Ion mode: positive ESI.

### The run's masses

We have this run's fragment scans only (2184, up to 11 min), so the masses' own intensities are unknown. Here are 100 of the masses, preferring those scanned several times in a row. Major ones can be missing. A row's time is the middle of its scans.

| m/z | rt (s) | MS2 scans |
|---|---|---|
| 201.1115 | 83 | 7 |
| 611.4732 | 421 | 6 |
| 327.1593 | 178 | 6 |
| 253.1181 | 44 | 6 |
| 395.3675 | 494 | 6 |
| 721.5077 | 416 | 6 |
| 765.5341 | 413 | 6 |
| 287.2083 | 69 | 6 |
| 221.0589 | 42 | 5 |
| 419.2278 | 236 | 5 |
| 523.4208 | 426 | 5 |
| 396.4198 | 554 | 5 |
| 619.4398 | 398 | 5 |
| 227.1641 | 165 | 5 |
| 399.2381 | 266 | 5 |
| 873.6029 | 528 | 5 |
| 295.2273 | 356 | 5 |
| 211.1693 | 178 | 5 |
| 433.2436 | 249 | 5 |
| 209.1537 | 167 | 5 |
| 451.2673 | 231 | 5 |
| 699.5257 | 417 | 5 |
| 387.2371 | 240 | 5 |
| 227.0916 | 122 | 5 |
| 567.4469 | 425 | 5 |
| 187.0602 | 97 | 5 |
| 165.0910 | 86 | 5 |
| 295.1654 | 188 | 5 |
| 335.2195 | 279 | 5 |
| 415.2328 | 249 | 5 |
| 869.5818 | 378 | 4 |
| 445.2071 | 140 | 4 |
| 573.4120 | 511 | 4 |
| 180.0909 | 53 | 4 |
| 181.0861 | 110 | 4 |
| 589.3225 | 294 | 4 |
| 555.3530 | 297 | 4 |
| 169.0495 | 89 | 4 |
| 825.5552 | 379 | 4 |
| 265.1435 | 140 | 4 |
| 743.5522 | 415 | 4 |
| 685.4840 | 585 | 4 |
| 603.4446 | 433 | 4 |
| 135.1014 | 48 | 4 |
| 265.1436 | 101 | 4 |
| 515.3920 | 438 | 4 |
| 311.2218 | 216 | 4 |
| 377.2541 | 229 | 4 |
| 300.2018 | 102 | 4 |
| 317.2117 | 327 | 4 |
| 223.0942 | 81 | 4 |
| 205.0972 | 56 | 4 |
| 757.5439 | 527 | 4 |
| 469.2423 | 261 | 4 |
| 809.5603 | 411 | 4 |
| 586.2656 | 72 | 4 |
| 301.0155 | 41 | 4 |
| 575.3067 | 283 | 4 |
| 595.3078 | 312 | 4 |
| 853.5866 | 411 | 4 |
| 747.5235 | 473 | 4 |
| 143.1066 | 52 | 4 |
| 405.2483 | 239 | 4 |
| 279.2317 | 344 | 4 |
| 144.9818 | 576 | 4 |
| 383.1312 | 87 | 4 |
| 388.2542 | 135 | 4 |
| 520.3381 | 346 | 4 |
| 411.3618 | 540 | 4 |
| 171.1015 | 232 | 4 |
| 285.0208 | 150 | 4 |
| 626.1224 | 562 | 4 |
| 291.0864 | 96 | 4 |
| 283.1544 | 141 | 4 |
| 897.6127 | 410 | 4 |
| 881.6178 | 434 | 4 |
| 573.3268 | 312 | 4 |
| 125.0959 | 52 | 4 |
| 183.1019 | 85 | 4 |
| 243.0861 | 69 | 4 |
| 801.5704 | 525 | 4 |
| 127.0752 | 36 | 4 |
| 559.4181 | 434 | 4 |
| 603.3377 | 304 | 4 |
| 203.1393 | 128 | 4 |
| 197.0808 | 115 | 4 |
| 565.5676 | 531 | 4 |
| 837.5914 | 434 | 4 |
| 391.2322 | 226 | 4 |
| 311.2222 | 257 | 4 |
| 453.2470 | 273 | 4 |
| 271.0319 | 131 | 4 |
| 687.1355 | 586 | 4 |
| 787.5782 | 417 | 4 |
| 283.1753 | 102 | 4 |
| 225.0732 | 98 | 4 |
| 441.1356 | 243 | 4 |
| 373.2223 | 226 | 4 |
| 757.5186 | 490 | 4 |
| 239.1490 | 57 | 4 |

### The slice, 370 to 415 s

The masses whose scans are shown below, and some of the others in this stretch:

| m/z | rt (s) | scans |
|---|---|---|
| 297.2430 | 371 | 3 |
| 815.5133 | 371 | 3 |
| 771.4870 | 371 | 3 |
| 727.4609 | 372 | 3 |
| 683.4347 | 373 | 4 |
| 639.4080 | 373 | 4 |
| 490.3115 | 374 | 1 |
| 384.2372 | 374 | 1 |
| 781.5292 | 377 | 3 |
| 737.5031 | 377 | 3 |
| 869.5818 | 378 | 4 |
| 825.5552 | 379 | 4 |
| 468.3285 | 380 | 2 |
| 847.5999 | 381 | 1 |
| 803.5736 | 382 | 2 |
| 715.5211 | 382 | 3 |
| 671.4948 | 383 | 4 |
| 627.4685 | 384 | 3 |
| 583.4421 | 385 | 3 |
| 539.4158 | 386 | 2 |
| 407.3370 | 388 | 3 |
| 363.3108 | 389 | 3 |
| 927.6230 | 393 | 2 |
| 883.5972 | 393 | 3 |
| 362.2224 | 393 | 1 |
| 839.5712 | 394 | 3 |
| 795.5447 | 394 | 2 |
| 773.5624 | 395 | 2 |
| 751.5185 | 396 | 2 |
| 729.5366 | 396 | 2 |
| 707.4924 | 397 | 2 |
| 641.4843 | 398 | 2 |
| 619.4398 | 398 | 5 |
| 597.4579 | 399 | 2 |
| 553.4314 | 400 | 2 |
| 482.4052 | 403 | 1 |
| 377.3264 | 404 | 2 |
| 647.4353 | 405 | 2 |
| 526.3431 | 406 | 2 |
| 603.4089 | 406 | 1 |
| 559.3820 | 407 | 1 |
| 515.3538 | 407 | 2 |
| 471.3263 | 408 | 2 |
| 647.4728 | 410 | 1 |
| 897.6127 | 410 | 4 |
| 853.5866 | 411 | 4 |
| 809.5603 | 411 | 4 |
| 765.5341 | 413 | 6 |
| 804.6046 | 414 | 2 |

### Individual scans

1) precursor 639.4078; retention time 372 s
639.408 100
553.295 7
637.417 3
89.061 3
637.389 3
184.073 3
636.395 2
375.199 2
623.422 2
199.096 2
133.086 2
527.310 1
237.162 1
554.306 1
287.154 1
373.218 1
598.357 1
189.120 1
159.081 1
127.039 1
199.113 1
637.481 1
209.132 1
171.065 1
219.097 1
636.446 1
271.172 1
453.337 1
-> By mass alone: 171.065 C8H11O4+, 133.086 C6H13O3+, 127.039 C6H7O3+. Often a marker: 133.086 (polyethylene glycol unit); isomers are possible.

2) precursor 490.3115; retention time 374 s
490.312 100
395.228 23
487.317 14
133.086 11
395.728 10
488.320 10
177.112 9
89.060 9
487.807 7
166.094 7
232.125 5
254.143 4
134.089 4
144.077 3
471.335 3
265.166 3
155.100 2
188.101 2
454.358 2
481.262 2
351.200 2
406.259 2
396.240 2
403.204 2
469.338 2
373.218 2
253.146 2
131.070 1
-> By mass alone: 133.086 C6H13O3+, 131.070 C6H11O3+, 89.060 C4H9O2+. Often a marker: 133.086 (polyethylene glycol unit), 89.060 (polyethylene glycol unit); isomers are possible.

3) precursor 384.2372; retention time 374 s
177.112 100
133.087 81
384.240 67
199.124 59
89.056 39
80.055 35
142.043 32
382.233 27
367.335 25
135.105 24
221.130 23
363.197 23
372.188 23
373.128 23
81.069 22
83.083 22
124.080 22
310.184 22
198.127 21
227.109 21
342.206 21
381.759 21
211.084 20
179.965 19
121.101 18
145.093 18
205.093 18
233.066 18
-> By mass alone: 121.101 C9H13+, 81.069 C6H9+.

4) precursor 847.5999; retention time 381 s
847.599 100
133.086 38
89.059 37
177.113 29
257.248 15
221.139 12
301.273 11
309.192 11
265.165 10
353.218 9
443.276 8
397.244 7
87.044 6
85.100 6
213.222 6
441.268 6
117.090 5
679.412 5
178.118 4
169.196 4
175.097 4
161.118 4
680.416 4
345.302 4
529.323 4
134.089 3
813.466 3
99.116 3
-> Ion C42H87O16+, likely [M+H]+ of C42H86O16; structure open. (p = 0.77). Class: Organooxygen compounds.
Peak formulas, by exact mass: 85.100 C6H13+; 87.044 C4H7O2+; 89.059 C4H9O2+; 99.116 C7H15+; 117.090 C6H13O2+; 133.086 C6H13O3+; 175.097 C8H15O4+; 177.113 C8H17O4+; 213.222 C14H29O+; 257.248 C16H33O2+; 265.165 C12H25O6+; 301.273 C18H37O3+; 353.218 C16H33O8+; 441.268 C20H41O10+; 847.599 C42H87O16+ precursor
Candidates for C42H86O16 [M+H]+, with the chance of each: 33% CCCCCCCCCCCCOCCOCCOCCOCCOCCOCCOCCOCCOCCOCCOCCOCCOCCOCCOCCO; 67% none of these

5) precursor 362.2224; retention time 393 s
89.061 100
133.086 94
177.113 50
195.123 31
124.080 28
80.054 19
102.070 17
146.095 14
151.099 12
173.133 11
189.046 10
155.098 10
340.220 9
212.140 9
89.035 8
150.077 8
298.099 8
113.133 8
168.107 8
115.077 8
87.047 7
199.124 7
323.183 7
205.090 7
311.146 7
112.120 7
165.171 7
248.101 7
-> By mass alone: 150.077 C6H8N5+, 133.086 C6H13O3+, 113.133 C8H17+. Often a marker: 133.086 (polyethylene glycol unit); isomers are possible.

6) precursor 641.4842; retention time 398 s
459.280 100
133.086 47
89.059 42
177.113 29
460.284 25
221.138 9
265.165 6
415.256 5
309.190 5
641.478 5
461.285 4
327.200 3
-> Ion C33H69O11+, likely [M+H]+ of C33H68O11; structure open. (p = 0.94).
Peak formulas, by exact mass: 89.059 C4H9O2+; 133.086 C6H13O3+; 177.113 C8H17O4+; 221.138 C10H21O5+; 265.165 C12H25O6+; 309.190 C14H29O7+; 459.280 C20H43O11+; 641.478 C33H69O11+ precursor
Candidates for C33H68O11 [M+H]+, with the chance of each: 24% CCCCCCCCCCCC(C)OCCOCCOCCOCCOCCOCCOCCOCCOCCOCCO; 4% C13-Alcohol-10-ethoxylate, CCCCCCCCCCCCCOCCOCCOCCOCCOCCOCCOCCOCCOCCOCCO; 72% none of these

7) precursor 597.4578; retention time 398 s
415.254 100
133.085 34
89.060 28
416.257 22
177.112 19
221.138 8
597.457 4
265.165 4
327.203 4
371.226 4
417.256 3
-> Ion C31H65O10+, likely [M+H]+ of C31H64O10; structure open. (p = 0.95). Class: Organooxygen compounds.
Peak formulas, by exact mass: 89.060 C4H9O2+; 133.085 C6H13O3+; 177.112 C8H17O4+; 221.138 C10H21O5+; 415.254 C18H39O10+; 597.457 C31H65O10+ precursor
Candidates for C31H64O10 [M+H]+, with the chance of each: 7% CCCCCCCCCCCC(C)OCCOCCOCCOCCOCCOCCOCCOCCOCCO (in silico); 6% CCCCCCCCCCCCCOCCOCCOCCOCCOCCOCCOCCOCCOCCO; 4% CCCCCCCC(CCCCC)OCCOCCOCCOCCOCCOCCOCCOCCOCCO; 83% none of these

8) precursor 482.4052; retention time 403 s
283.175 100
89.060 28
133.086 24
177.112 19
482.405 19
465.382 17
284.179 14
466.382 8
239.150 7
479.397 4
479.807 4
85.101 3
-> Ion C25H56NO7+, likely [M+NH4]+ of C25H52O7; structure open. (p = 0.90).
Peak formulas, by exact mass: 283.175 C12H27O7+; 482.405 C25H56NO7+ precursor
Candidates for C25H52O7 [M+NH4]+, with the chance of each: 22% CCCCCCCCCCCCCOCCOCCOCCOCCOCCOCCO; 10% CCCCCCCCCCCC(C)OCCOCCOCCOCCOCCOCCO (in silico); 68% none of these

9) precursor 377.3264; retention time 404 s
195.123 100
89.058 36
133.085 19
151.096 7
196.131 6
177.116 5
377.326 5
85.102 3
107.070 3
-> Ion C21H45O5+, likely [M+H]+ of C21H44O5; structure open. A better scan would help confirm this. (p = 0.76).
Peak formulas, by exact mass: 151.096 C6H15O4+; 195.123 C8H19O5+; 377.326 C21H45O5+ precursor
Candidates for C21H44O5 [M+H]+, with the chance of each: 28% 2-[2-[2-(2-tridecoxyethoxy)ethoxy]ethoxy]ethanol, CCCCCCCCCCCCCOCCOCCOCCOCCO; 3% 1-[2-[2-[2-(2-pentoxyethoxy)ethoxy]ethoxy]ethoxy]octane, CCCCCCCCOCCOCCOCCOCCOCCCCC; 3% 1-[2-[2-[2-(2-hexoxyethoxy)ethoxy]ethoxy]ethoxy]heptane, CCCCCCCOCCOCCOCCOCCOCCCCCC; 66% none of these

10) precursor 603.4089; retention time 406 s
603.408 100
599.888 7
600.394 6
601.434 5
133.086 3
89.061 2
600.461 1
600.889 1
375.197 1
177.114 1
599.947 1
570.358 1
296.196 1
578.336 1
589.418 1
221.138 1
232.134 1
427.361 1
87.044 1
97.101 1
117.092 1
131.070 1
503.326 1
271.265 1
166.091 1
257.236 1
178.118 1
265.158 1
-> Ion formula probably C30H60NaO10+. This ion alone may not settle the call.

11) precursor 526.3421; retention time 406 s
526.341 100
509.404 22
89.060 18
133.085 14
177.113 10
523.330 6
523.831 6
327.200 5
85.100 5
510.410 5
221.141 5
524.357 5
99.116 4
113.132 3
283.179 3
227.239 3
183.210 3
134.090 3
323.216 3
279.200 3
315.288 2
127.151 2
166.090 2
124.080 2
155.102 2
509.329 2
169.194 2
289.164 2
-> By mass alone: 169.194 C12H25+, 113.132 C8H17+, 89.060 C4H9O2+. Often a marker: 89.060 (polyethylene glycol unit); isomers are possible.

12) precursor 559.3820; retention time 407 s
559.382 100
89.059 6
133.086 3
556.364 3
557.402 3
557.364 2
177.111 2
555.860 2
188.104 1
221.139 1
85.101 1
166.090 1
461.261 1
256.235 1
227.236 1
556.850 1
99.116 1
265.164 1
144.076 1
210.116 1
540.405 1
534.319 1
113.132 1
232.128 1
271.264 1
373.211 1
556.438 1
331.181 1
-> Ion formula probably C28H56NaO9+. A better scan would help confirm this.

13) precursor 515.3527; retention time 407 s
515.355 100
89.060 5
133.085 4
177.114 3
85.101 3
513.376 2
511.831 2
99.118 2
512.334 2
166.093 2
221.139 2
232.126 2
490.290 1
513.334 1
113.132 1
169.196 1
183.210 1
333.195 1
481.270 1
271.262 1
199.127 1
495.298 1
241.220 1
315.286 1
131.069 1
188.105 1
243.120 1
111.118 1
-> By mass alone: 113.132 C8H17+, 89.060 C4H9O2+, 85.101 C6H13+. Often a marker: 89.060 (polyethylene glycol unit); isomers are possible.

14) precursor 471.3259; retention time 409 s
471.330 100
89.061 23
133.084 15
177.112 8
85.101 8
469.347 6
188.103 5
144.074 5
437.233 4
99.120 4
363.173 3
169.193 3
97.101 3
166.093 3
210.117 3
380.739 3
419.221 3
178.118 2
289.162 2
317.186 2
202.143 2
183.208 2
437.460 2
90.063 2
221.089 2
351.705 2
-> By mass alone: 97.101 C7H13+, 85.101 C6H13+.

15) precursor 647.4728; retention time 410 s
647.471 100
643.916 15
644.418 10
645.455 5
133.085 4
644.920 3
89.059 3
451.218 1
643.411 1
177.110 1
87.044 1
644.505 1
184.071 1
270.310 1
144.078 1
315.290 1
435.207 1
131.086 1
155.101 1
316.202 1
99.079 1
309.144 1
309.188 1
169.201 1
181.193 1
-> By mass alone: 89.059 C4H9O2+, 87.044 C4H7O2+. Often a marker: 89.059 (polyethylene glycol unit); isomers are possible.

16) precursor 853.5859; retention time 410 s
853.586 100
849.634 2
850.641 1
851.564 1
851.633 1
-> Ion formula probably C42H86NaO15+. This ion alone may not settle the call.

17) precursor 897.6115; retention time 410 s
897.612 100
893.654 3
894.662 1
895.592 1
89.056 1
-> Ion formula probably C44H90NaO16+. This ion alone may not settle the call.

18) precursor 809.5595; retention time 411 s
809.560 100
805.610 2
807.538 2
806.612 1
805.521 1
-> Ion formula probably C43H83KN2O7P+. This ion alone may not settle the call.

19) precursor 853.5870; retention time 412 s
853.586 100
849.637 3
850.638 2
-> Ion formula probably C42H86NaO15+. This ion alone may not settle the call.

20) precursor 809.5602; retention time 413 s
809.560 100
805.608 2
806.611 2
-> Ion formula probably C40H82NaO14+. This ion alone may not settle the call.

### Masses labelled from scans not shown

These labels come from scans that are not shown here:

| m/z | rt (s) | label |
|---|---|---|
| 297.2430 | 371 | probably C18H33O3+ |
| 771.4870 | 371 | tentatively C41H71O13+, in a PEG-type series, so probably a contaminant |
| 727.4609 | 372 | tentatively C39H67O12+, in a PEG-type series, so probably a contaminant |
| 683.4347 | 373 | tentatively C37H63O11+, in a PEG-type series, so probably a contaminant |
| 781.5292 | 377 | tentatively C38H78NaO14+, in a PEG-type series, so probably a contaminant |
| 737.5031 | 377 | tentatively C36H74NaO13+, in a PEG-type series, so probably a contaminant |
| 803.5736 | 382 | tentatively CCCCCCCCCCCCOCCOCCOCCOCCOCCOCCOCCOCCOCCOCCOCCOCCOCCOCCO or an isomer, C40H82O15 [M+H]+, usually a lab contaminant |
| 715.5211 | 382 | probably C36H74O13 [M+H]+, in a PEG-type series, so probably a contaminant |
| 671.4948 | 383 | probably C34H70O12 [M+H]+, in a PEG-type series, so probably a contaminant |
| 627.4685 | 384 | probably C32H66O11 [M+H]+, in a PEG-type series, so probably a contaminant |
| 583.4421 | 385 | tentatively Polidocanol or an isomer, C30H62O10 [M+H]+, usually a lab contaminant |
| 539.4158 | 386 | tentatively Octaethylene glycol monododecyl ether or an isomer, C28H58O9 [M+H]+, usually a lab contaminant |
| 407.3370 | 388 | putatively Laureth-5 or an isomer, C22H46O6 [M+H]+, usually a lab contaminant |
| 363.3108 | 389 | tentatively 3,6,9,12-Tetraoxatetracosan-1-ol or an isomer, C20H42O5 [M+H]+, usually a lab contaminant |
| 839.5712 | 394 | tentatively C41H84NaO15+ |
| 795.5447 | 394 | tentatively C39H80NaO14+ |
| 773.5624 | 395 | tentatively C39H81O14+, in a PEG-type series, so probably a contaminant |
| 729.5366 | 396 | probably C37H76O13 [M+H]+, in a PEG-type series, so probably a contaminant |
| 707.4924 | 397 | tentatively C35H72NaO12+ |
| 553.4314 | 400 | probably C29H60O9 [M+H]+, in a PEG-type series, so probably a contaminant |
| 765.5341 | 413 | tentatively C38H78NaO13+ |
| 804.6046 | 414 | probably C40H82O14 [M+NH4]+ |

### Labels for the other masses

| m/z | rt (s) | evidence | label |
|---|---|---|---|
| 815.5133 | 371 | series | likely a PEG-type polymer or detergent, in a series with steps of C2H4O |
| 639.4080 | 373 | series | likely a PEG-type polymer or detergent, in a series with steps of C2H4O |
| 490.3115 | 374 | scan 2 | unassigned |
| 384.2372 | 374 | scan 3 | unassigned |
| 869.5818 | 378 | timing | probably [M+Na]+ of the molecule that gives 847.5999 (C42H86O16), in a PEG-type series, so probably a contaminant |
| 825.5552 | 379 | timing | probably [M+Na]+ of the molecule that gives 803.5736 (C40H82O15), usually a lab contaminant |
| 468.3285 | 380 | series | likely a PEG-type polymer or detergent, in a series with steps of C2H4O |
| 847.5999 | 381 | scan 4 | probably C42H86O16 [M+H]+, in a PEG-type series, so probably a contaminant |
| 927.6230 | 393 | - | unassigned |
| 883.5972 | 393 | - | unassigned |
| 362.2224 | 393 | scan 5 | unassigned |
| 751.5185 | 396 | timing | probably [M+Na]+ of the molecule that gives 729.5366 (C37H76O13), in a PEG-type series, so probably a contaminant |
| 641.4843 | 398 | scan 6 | probably C33H68O11 [M+H]+, in a PEG-type series, so probably a contaminant |
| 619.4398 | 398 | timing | probably [M+Na]+ of the molecule that gives 597.4579 (C31H64O10), in a PEG-type series, so probably a contaminant |
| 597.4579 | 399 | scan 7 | probably C31H64O10 [M+H]+, in a PEG-type series, so probably a contaminant |
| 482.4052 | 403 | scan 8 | probably C25H52O7 [M+NH4]+ |
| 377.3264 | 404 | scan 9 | probably C21H44O5 [M+H]+, in a PEG-type series, so probably a contaminant |
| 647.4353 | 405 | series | likely a PEG-type polymer or detergent, in a series with steps of C2H4O |
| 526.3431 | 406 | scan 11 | unassigned |
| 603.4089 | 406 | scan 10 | tentatively C30H60NaO10+, in a PEG-type series, so probably a contaminant |
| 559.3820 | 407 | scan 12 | tentatively C28H56NaO9+, in a PEG-type series, so probably a contaminant |
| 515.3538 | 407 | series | likely a PEG-type polymer or detergent, in a series with steps of C2H4O |
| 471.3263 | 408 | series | likely a PEG-type polymer or detergent, in a series with steps of C2H4O |
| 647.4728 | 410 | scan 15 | unassigned |
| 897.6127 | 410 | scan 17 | tentatively C44H90NaO16+ |
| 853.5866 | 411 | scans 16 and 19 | tentatively C42H86NaO15+ |
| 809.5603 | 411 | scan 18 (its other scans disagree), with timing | tentatively C43H83KN2O7P+, though it may just be [M+Na]+ of the molecule that gives 804.6046 (C40H82O14) |

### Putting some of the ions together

- At 381 s, 2 masses probably come from one molecule, C42H86O16, in a PEG-type series, so probably a contaminant: 847.5999 [M+H]+ and 869.5818 [M+Na]+.
- At 382 s, 2 masses probably come from one molecule, tentatively CCCCCCCCCCCCOCCOCCOCCOCCOCCOCCOCCOCCOCCOCCOCCOCCOCCOCCO or an isomer (C40H82O15), usually a lab contaminant: 803.5736 [M+H]+ and 825.5552 [M+Na]+.
- At 396 s, 2 masses probably come from one molecule, C37H76O13, in a PEG-type series, so probably a contaminant: 729.5366 [M+H]+ and 751.5185 [M+Na]+.
- At 399 s, 2 masses probably come from one molecule, C31H64O10, in a PEG-type series, so probably a contaminant: 597.4579 [M+H]+ and 619.4398 [M+Na]+.